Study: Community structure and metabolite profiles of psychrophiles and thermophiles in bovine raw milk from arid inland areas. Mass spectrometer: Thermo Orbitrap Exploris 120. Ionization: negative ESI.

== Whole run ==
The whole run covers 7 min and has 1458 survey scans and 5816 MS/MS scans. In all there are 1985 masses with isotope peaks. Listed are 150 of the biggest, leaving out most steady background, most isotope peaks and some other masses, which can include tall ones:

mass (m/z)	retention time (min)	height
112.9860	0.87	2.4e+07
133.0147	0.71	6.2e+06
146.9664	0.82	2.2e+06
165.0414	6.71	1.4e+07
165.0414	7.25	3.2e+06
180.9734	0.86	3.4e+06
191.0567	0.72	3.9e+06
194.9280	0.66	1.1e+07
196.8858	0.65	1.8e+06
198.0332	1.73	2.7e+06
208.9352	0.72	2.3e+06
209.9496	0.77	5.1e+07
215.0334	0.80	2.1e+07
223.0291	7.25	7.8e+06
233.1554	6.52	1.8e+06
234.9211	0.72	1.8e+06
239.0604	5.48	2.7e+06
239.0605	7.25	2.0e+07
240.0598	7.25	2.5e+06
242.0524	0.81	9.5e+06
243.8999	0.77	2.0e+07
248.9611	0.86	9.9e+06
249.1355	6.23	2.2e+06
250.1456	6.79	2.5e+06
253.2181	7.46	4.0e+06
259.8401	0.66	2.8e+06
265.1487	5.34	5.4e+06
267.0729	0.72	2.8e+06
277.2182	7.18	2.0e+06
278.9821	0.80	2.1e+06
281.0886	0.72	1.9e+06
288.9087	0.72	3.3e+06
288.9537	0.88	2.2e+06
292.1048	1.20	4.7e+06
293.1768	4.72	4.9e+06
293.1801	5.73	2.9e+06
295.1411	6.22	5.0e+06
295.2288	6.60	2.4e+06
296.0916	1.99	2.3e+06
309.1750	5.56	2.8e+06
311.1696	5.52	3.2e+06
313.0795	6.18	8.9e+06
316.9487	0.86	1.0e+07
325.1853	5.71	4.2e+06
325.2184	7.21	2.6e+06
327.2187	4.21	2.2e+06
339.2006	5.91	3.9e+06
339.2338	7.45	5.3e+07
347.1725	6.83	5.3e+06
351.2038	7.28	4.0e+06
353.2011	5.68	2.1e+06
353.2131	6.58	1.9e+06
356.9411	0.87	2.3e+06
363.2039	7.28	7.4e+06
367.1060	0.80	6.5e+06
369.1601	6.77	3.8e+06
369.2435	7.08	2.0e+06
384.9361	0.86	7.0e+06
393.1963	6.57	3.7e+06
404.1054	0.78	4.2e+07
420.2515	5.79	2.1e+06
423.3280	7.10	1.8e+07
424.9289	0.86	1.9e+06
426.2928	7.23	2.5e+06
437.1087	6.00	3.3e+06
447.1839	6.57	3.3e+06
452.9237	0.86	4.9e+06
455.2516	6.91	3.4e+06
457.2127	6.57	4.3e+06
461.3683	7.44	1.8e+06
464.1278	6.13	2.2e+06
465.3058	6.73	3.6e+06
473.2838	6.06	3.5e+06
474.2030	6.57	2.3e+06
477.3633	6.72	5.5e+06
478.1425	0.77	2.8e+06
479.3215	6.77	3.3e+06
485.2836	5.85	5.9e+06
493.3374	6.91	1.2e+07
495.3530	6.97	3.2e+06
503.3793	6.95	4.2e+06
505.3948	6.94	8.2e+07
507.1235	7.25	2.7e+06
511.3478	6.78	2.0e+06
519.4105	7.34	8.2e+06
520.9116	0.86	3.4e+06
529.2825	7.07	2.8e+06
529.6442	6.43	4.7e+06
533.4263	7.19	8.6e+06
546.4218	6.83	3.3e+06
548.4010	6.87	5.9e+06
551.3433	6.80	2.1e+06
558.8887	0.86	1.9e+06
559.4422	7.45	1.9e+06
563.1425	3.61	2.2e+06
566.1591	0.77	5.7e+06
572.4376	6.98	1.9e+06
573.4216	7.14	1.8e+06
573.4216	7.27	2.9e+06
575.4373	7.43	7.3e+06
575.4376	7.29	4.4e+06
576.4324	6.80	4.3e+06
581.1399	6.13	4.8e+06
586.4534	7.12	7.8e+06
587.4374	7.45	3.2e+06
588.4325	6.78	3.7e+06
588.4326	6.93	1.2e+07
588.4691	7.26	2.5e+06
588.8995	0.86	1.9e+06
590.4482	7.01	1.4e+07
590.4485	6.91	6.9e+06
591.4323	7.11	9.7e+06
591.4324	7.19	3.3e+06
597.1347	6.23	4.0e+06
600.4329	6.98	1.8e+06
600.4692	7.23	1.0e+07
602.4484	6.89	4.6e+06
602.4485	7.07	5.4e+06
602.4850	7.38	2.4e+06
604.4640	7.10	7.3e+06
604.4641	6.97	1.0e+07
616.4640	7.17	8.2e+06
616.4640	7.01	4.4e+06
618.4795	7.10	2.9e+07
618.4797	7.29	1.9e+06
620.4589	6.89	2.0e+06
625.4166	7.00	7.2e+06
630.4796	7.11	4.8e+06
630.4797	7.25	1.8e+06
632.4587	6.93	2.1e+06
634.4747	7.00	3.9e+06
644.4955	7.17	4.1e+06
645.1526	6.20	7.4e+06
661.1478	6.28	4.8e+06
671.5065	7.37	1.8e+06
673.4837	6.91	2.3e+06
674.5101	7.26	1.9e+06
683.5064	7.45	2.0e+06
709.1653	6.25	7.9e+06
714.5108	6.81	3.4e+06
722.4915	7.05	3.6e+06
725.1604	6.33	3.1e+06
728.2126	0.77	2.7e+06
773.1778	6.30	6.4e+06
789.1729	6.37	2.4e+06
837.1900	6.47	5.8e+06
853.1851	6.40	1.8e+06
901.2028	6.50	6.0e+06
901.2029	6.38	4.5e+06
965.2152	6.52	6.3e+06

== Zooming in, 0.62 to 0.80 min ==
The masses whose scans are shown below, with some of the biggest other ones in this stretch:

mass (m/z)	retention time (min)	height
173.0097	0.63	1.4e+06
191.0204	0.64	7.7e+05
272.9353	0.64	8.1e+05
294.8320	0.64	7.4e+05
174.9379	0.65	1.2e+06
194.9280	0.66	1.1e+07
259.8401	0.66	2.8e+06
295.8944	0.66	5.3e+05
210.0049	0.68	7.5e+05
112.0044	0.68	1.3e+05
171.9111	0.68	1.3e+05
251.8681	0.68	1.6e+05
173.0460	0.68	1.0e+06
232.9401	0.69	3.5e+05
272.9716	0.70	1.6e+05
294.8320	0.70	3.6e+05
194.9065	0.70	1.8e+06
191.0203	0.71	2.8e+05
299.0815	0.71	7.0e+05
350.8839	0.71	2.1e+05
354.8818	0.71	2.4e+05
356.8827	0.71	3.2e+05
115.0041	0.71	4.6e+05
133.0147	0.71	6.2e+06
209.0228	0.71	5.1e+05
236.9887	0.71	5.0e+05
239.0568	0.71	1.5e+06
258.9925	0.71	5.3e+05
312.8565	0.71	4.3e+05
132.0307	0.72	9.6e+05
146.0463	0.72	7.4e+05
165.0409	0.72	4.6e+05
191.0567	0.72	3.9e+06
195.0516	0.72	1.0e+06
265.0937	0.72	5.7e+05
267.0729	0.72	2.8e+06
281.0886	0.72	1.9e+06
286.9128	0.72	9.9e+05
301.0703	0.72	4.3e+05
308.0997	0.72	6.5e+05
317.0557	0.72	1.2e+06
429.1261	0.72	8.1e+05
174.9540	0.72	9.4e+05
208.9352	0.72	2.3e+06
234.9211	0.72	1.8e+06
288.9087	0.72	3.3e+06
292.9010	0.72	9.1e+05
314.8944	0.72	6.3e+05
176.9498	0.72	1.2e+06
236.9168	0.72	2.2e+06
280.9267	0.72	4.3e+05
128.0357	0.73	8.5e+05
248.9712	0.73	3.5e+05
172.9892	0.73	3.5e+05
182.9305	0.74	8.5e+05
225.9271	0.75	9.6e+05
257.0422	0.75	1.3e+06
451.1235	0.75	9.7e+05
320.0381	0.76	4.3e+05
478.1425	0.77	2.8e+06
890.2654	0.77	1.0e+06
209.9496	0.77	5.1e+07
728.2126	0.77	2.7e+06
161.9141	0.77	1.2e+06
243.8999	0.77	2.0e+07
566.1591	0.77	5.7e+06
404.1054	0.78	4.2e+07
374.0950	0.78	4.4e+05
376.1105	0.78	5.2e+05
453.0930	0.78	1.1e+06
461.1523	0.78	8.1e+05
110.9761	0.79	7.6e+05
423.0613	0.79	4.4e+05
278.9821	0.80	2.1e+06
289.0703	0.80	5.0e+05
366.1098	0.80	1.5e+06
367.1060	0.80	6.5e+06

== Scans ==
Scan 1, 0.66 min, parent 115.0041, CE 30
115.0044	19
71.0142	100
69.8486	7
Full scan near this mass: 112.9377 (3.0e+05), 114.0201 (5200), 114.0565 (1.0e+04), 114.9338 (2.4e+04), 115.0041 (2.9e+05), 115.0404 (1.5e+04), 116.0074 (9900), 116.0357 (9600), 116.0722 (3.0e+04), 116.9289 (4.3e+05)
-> Likely Malic acid, O=C(O)CC(O)C(=O)O (C4H6O5, [M-H-H2O]-). This ion alone may not settle the call. Confidence 0.73.
Assigned peaks:
115.0044 C4H3O4- (precursor)
71.0142 C3H3O2- (loss of CO2)

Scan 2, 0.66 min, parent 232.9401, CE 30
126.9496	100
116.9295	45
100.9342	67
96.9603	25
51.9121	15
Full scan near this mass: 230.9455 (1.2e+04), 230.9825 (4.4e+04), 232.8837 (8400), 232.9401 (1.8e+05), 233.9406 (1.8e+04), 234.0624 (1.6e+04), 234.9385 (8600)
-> Reads as inorganic or metal-containing ion. Confidence 0.80.

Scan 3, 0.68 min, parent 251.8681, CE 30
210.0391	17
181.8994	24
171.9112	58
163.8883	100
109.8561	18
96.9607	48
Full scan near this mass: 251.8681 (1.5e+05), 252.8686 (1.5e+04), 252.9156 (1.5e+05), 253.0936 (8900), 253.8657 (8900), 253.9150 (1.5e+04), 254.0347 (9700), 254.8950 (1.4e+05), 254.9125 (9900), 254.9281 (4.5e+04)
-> Reads as inorganic or metal-containing ion. Confidence 0.65.

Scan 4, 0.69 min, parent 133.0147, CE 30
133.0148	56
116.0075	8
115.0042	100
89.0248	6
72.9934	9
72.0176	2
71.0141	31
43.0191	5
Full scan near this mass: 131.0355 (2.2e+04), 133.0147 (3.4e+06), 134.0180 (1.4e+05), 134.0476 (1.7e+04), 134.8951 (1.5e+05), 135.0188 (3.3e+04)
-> Appears at about the same time as scan 1, and together they fit one molecule, C4H6O5, as [M-H-H2O]- there and [M-H]- here. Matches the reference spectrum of Malic acid. Formula C4H6O5, ion [M-H]-, structure O=C(O)CC(O)C(=O)O. Belongs to Organic acids and derivatives / Hydroxy acids and derivatives.
Assigned peaks:
133.0148 C4H5O5- (precursor)
115.0042 C4H3O4- (loss of H2O)
89.0248 C3H5O3- (loss of CO2)
72.9934 C2HO3- (loss of C2H4O2)
71.0141 C3H3O2- (loss of CH2O3)
43.0191 C2H3O- (loss of C2H2O4)

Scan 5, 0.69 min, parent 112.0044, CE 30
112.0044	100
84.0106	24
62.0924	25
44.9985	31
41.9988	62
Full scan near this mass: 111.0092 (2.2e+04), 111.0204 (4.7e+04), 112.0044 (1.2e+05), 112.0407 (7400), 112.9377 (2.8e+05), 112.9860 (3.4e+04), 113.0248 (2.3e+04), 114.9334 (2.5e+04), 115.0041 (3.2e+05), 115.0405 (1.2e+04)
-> Likely formula C4H3NO3 ([M-H]-, ion C4H2NO3-). Confidence 0.89.
Assigned peaks:
112.0044 C4H2NO3- (precursor)
44.9985 CHO2- (loss of C3HNO)
41.9988 CNO- (loss of C3H2O2)

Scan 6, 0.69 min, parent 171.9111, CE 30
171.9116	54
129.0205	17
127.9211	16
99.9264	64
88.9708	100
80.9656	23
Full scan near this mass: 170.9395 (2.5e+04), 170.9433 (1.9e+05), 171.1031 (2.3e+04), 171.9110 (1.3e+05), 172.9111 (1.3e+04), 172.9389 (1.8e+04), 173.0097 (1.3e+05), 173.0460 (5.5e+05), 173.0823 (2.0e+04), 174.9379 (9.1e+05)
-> Reads as inorganic or metal-containing ion. Confidence 0.65.

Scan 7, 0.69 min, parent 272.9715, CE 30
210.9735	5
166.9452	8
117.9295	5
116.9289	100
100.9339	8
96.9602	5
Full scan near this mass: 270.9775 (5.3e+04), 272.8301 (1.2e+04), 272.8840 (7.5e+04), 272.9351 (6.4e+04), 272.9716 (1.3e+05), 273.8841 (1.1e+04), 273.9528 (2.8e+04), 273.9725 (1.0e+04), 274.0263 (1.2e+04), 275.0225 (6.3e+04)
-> Reads as inorganic or metal-containing ion. Confidence 0.80. The spectrum may be mixed.

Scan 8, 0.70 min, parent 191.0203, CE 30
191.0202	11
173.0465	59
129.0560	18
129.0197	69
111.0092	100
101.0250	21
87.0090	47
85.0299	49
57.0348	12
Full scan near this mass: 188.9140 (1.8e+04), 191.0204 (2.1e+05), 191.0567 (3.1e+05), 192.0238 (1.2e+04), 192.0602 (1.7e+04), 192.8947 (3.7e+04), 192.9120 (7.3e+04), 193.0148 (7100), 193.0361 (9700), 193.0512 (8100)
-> Ion formula C6H7O7-; adduct and structure open. Confidence 1.00.
Assigned peaks:
191.0202 C6H7O7- (precursor)
129.0197 C5H5O4- (loss of CH2O3)
111.0092 C5H3O3- (loss of CH4O4)
101.0250 C4H5O3- (loss of C2H2O4)
87.0090 C3H3O3-
85.0299 C4H5O2-
57.0348 C3H5O-

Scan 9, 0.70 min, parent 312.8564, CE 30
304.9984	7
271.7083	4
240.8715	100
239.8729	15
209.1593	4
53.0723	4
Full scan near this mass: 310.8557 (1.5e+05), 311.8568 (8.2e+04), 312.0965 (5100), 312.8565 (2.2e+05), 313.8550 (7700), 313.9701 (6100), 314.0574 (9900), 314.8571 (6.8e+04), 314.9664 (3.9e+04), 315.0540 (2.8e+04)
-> Reads as inorganic or metal-containing ion. Confidence 0.65.

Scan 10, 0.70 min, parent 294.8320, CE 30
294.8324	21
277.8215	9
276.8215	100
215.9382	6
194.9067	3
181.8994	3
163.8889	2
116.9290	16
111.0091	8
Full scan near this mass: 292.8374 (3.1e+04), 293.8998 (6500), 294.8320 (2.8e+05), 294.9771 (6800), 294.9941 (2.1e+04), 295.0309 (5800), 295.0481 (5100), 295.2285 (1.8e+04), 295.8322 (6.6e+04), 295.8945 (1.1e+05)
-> Reads as inorganic or metal-containing ion. Confidence 0.80.

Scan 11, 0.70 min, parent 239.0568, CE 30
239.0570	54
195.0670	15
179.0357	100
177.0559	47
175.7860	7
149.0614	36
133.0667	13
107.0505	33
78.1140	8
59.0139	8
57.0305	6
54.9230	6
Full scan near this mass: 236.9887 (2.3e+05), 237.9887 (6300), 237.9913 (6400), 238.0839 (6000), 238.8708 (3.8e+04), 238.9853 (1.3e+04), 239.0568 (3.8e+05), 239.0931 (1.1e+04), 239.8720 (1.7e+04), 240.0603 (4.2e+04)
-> Putatively Eucomic acid (C11H12O6, [M-H]-): O=C(O)CC(O)(Cc1ccc(O)cc1)C(=O)O. (Phenylpropanoic acids).
Assigned peaks:
239.0570 C11H11O6- (precursor)
195.0670 C10H11O4- (loss of CO2)
179.0357 C9H7O4- (loss of C2H4O2)
177.0559 C10H9O3- (loss of CH2O3)
149.0614 C9H9O2- (loss of C2H2O4)
133.0667 C9H9O-
107.0505 C7H7O-

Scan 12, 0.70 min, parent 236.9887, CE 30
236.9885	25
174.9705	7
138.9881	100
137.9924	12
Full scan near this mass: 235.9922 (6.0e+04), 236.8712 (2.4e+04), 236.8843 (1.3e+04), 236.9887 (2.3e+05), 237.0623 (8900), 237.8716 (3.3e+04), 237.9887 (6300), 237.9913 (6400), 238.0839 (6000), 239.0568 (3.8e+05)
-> Reads as inorganic or metal-containing ion. Confidence 0.80.

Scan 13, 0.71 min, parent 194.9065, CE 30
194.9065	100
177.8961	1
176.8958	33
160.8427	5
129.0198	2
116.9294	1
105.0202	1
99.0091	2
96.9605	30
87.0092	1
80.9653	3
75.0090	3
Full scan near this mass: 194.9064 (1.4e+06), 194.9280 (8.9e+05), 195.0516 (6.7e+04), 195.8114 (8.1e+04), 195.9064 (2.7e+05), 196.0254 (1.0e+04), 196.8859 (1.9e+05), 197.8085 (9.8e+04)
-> Mass differences fit H2O to 176.8958. No formula scored well. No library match.

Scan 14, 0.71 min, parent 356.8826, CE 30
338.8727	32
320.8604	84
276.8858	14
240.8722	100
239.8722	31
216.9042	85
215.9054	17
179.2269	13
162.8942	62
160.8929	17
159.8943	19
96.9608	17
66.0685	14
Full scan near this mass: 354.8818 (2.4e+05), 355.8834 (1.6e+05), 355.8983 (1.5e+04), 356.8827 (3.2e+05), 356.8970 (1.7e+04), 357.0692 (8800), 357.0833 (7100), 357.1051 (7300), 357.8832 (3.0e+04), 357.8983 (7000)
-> Reads as inorganic or metal-containing ion. Confidence 0.80.

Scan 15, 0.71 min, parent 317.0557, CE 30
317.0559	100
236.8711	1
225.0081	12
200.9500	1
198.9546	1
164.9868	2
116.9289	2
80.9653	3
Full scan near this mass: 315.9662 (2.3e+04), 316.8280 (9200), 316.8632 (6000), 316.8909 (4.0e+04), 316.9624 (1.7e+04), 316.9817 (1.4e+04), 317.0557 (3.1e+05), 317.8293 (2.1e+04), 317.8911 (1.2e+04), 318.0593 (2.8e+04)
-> Tentative composition C9H17O10S-. Confidence 0.70.
Assigned peaks:
317.0559 C9H17O10S- (precursor)
225.0081 C6H9O7S- (loss of C3H8O3)
164.9868 C4H5O5S-
80.9653 HO3S-
Ranked candidates for C9H18O10S [M-H]-:
O=S(=O)(O)CC1OC(OCC(O)CO)C(O)C(O)C1O, p=0.46
O=S(=O)(O)CC1OC(OC(CO)CO)C(O)C(O)C1O, p=0.08
something else, p=0.46

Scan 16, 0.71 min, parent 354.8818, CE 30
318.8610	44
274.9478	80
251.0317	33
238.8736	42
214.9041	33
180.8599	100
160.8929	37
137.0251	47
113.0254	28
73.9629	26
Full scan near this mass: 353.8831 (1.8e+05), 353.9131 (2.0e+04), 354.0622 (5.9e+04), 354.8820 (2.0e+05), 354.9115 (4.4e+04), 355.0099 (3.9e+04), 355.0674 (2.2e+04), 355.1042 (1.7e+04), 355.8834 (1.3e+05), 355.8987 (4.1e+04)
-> Reads as inorganic or metal-containing ion. Confidence 0.65.

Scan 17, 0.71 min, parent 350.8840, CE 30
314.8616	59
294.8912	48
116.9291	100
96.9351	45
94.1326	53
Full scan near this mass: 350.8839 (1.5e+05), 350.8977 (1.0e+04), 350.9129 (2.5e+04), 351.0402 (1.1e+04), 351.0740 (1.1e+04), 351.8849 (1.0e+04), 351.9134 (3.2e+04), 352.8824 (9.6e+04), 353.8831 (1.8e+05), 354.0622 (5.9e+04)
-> Reads as inorganic or metal-containing ion. Confidence 0.65.

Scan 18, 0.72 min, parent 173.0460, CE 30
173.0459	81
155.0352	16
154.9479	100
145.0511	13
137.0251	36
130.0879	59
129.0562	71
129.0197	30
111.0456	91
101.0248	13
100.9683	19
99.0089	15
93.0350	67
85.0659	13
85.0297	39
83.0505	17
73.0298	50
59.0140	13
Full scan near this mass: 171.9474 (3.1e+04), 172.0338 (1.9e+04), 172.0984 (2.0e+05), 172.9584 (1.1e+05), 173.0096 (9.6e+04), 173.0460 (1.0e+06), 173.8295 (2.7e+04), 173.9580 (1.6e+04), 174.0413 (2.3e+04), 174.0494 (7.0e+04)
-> Ion formula C7H9O5-; adduct and structure open. Confidence 1.00.
Assigned peaks:
173.0459 C7H9O5- (precursor)
155.0352 C7H7O4- (loss of H2O)
145.0511 C6H9O4- (loss of CO)
137.0251 C7H5O3- (loss of 2 H2O)
129.0562 C6H9O3- (loss of CO2)
129.0197 C5H5O4- (loss of C2H4O)
111.0456 C6H7O2- (loss of CH2O3)
101.0248 C4H5O3- (loss of C3H4O2)
99.0089 C4H3O3- (loss of C3H6O2)
93.0350 C6H5O- (loss of CH4O4)
85.0659 C5H9O- (loss of C2O4)
85.0297 C4H5O2- (loss of C3H4O3)
83.0505 C5H7O- (loss of C2H2O4)
73.0298 C3H5O2-
59.0140 C2H3O2-

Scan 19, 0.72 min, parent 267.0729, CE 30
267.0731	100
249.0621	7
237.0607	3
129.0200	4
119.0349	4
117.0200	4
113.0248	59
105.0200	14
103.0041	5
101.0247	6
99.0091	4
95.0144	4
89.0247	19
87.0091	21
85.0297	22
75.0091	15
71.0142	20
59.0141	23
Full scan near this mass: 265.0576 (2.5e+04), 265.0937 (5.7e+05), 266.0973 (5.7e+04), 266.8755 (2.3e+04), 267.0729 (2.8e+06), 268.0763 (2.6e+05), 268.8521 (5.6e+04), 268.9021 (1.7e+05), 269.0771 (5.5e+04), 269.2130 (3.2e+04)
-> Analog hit: Difructose anhydride III | OCC1OC2(COC3(CO)OC(CO)C(O)C3O2)C(O)C1O | [M-H]- | delta -56.0262 | -C3H4O. That gives C9H16O9 ([M-H]-). Treat the relationship as a lead only.
Assigned peaks:
267.0731 C9H15O9- (precursor)
113.0248 C5H5O3-
105.0200 C3H5O4-
101.0247 C4H5O3-
95.0144 C5H3O2-
89.0247 C3H5O3-
87.0091 C3H3O3-
85.0297 C4H5O2-
71.0142 C3H3O2-
59.0141 C2H3O2-

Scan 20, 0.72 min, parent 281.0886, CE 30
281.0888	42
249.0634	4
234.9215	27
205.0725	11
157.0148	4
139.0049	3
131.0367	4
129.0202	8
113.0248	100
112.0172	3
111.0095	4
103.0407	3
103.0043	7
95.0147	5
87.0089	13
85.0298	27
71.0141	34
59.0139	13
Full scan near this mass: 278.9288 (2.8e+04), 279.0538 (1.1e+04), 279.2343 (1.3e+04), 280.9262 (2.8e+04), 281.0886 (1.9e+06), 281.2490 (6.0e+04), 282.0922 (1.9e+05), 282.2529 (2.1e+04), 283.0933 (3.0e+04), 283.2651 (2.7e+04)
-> Likely formula C10H18O9 ([M-H]-, ion C10H17O9-). Confidence 0.98.
Assigned peaks:
281.0888 C10H17O9- (precursor)
205.0725 C8H13O6- (loss of C2H4O3)
129.0202 C5H5O4-
113.0248 C5H5O3-
111.0095 C5H3O3-
103.0043 C3H3O4-
95.0147 C5H3O2-
87.0089 C3H3O3-
85.0298 C4H5O2-
71.0141 C3H3O2-
59.0139 C2H3O2-

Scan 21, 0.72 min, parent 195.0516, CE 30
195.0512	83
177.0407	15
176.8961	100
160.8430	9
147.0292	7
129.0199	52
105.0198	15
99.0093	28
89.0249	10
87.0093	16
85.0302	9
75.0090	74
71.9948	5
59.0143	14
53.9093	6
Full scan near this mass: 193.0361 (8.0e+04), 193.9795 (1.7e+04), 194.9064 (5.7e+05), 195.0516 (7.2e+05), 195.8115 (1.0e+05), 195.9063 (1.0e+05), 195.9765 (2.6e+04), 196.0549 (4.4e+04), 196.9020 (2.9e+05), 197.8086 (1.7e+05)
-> Ion formula C6H11O7-; adduct and structure open. This ion alone may not settle the call. Confidence 0.98.
Assigned peaks:
195.0512 C6H11O7- (precursor)
177.0407 C6H9O6- (loss of H2O)
129.0199 C5H5O4-
105.0198 C3H5O4- (loss of C3H6O3)
99.0093 C4H3O3-
89.0249 C3H5O3-
87.0093 C3H3O3-
85.0302 C4H5O2-
75.0090 C2H3O3-
59.0143 C2H3O2-

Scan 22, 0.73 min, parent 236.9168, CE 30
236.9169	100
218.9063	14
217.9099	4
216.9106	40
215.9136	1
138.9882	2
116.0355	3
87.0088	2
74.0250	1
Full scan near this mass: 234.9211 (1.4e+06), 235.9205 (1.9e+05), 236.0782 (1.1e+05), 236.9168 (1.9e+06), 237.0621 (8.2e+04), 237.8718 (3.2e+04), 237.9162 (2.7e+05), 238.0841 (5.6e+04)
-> Mass differences fit H2O to 218.9063, HF to 216.9106. No formula scored well. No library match.

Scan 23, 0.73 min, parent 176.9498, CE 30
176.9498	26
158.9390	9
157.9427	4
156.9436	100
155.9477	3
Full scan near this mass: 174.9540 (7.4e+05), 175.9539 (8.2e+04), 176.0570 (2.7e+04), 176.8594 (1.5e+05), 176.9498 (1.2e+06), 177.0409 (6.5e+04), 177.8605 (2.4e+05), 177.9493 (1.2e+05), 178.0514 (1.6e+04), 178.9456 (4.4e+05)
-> Reads as inorganic or metal-containing ion. Confidence 0.80.

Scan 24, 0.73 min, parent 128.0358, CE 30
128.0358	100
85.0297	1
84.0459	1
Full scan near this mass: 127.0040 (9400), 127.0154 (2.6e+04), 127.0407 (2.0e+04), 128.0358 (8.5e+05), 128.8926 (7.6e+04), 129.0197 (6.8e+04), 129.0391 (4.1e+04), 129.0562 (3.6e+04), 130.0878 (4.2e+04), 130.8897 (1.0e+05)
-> Likely formula C5H7NO3 ([M-H]-, ion C5H6NO3-). Confidence 0.97.
Assigned peaks:
128.0358 C5H6NO3- (precursor)
85.0297 C4H5O2- (loss of HNCO)
84.0459 C4H6NO- (loss of CO2)
Ranked candidates for C5H7NO3 [M-H]-:
dimethadione, CC1(C)OC(=O)N=C1O, p=0.21
4-amino-3-methyl-4-oxobut-2-enoic acid, CC(=CC(=O)O)C(N)=O, p=0.04
something else, p=0.75

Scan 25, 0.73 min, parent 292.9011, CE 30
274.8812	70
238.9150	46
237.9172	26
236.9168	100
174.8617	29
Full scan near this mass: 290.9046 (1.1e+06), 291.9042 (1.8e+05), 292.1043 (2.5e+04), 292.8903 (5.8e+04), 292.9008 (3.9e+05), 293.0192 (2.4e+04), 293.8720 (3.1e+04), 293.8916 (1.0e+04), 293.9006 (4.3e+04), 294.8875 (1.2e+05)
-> Reads as inorganic or metal-containing ion. Confidence 0.65.

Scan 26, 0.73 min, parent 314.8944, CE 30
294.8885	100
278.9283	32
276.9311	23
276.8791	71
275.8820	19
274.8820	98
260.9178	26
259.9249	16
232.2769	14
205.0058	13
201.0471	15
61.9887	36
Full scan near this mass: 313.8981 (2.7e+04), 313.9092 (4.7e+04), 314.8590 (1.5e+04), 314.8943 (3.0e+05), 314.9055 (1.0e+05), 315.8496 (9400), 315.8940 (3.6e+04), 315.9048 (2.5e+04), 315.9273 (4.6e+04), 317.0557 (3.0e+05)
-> Reads as inorganic or metal-containing ion. Confidence 0.65.

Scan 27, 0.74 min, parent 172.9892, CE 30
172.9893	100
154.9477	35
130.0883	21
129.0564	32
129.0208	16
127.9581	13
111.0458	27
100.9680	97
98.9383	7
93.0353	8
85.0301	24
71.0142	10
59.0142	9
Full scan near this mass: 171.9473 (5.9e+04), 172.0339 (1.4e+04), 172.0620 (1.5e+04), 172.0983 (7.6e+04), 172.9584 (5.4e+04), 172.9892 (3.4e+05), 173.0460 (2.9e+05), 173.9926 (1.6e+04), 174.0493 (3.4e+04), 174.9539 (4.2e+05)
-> No formula scored well. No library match. The spectrum may be mixed.

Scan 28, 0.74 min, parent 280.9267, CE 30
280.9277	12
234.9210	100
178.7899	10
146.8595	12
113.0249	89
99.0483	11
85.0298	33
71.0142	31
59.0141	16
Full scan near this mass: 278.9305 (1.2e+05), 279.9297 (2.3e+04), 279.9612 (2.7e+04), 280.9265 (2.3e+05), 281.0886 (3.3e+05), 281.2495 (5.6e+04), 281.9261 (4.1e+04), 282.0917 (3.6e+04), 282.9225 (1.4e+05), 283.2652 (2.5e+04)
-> Mass differences fit CH2O2 to 234.9210. No formula scored well. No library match. The spectrum may be mixed.

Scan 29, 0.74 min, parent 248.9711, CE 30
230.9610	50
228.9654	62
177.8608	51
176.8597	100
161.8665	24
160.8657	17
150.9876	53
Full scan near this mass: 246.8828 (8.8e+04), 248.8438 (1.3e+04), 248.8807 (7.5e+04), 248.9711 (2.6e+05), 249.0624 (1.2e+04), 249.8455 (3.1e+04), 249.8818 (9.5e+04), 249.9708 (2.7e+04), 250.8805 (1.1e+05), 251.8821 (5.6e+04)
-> Reads as inorganic or metal-containing ion. Confidence 0.80.

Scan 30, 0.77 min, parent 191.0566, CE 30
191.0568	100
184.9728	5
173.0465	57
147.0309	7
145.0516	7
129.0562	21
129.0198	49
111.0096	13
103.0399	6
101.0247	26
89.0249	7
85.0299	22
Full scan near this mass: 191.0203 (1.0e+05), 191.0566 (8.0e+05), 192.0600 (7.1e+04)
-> Ion formula C7H11O6-; adduct and structure open. Confidence 1.00.
Assigned peaks:
191.0568 C7H11O6- (precursor)
173.0465 C7H9O5- (loss of H2O)
147.0309 C5H7O5- (loss of C2H4O)
145.0516 C6H9O4- (loss of CH2O2)
129.0562 C6H9O3- (loss of CH2O3)
129.0198 C5H5O4- (loss of C2H6O2)
111.0096 C5H3O3-
103.0399 C4H7O3- (loss of C3H4O3)
101.0247 C4H5O3- (loss of C3H6O3)
89.0249 C3H5O3-
85.0299 C4H5O2-

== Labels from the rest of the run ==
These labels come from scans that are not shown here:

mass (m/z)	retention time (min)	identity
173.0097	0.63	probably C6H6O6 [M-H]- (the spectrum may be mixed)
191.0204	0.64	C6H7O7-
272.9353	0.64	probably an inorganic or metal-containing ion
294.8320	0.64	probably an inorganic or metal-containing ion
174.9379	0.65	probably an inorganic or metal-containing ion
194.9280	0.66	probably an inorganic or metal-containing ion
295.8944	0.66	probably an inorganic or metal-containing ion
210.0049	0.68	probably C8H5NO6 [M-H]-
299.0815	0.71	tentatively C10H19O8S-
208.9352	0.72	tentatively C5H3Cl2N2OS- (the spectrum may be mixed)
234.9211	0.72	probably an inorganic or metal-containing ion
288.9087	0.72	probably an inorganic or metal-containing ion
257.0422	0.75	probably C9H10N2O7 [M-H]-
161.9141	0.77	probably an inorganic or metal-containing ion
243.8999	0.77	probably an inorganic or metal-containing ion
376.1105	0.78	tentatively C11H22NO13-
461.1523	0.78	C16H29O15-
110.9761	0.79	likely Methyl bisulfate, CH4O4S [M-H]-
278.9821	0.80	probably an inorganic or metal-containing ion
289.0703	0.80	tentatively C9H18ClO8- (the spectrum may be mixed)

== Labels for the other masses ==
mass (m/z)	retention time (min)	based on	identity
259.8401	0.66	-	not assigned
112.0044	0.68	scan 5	probably C4H3NO3 [M-H]-
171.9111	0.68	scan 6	probably an inorganic or metal-containing ion
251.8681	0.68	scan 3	probably an inorganic or metal-containing ion
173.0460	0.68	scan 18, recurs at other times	C7H9O5- (perhaps background, or a peak's tail)
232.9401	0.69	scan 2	probably an inorganic or metal-containing ion
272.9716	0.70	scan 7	probably an inorganic or metal-containing ion
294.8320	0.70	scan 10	probably an inorganic or metal-containing ion
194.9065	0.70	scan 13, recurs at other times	not assigned (perhaps background, or a peak's tail)
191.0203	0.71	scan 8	C6H7O7-
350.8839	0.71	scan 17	probably an inorganic or metal-containing ion
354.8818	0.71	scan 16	probably an inorganic or metal-containing ion
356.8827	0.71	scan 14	probably an inorganic or metal-containing ion
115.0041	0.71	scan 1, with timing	probably [M-H-H2O]- of the molecule that gives 133.0147 (putatively Malic acid)
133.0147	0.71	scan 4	putatively Malic acid, C4H6O5 [M-H]-
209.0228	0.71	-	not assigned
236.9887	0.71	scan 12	probably an inorganic or metal-containing ion
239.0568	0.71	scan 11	putatively Eucomic acid, C11H12O6 [M-H]-
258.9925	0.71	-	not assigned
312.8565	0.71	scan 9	probably an inorganic or metal-containing ion
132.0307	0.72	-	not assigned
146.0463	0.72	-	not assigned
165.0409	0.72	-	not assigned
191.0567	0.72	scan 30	C7H11O6-
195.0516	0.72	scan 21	probably C6H11O7-
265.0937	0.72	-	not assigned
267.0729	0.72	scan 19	probably C9H16O9 [M-H]-
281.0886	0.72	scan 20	probably C10H18O9 [M-H]-
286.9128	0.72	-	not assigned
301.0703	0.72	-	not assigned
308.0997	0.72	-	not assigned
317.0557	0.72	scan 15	tentatively C9H17O10S-
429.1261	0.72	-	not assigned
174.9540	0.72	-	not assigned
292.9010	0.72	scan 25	probably an inorganic or metal-containing ion
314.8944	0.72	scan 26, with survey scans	probably an isotope peak of 312.8986
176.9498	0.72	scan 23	probably an inorganic or metal-containing ion
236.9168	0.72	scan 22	not assigned
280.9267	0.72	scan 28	not assigned
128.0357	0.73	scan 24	probably C5H7NO3 [M-H]-
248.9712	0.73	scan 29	probably an inorganic or metal-containing ion
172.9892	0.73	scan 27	not assigned
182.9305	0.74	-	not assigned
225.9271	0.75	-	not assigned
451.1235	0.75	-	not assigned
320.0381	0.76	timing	probably [M+NO3]- of the molecule that gives 257.0422 (C9H10N2O7)
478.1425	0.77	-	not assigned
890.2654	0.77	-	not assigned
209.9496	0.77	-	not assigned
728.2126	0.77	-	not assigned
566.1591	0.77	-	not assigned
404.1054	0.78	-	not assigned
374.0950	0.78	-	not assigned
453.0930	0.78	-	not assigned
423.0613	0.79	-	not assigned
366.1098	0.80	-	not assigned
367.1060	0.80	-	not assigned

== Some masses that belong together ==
- At 0.71 min, 2 masses probably come from one molecule, putatively Malic acid (C4H6O5): 133.0147 [M-H]- and 115.0041 [M-H-H2O]-.
- At 0.75 min, 2 masses probably come from one molecule, C9H10N2O7: 257.0422 [M-H]- and 320.0381 [M+NO3]-.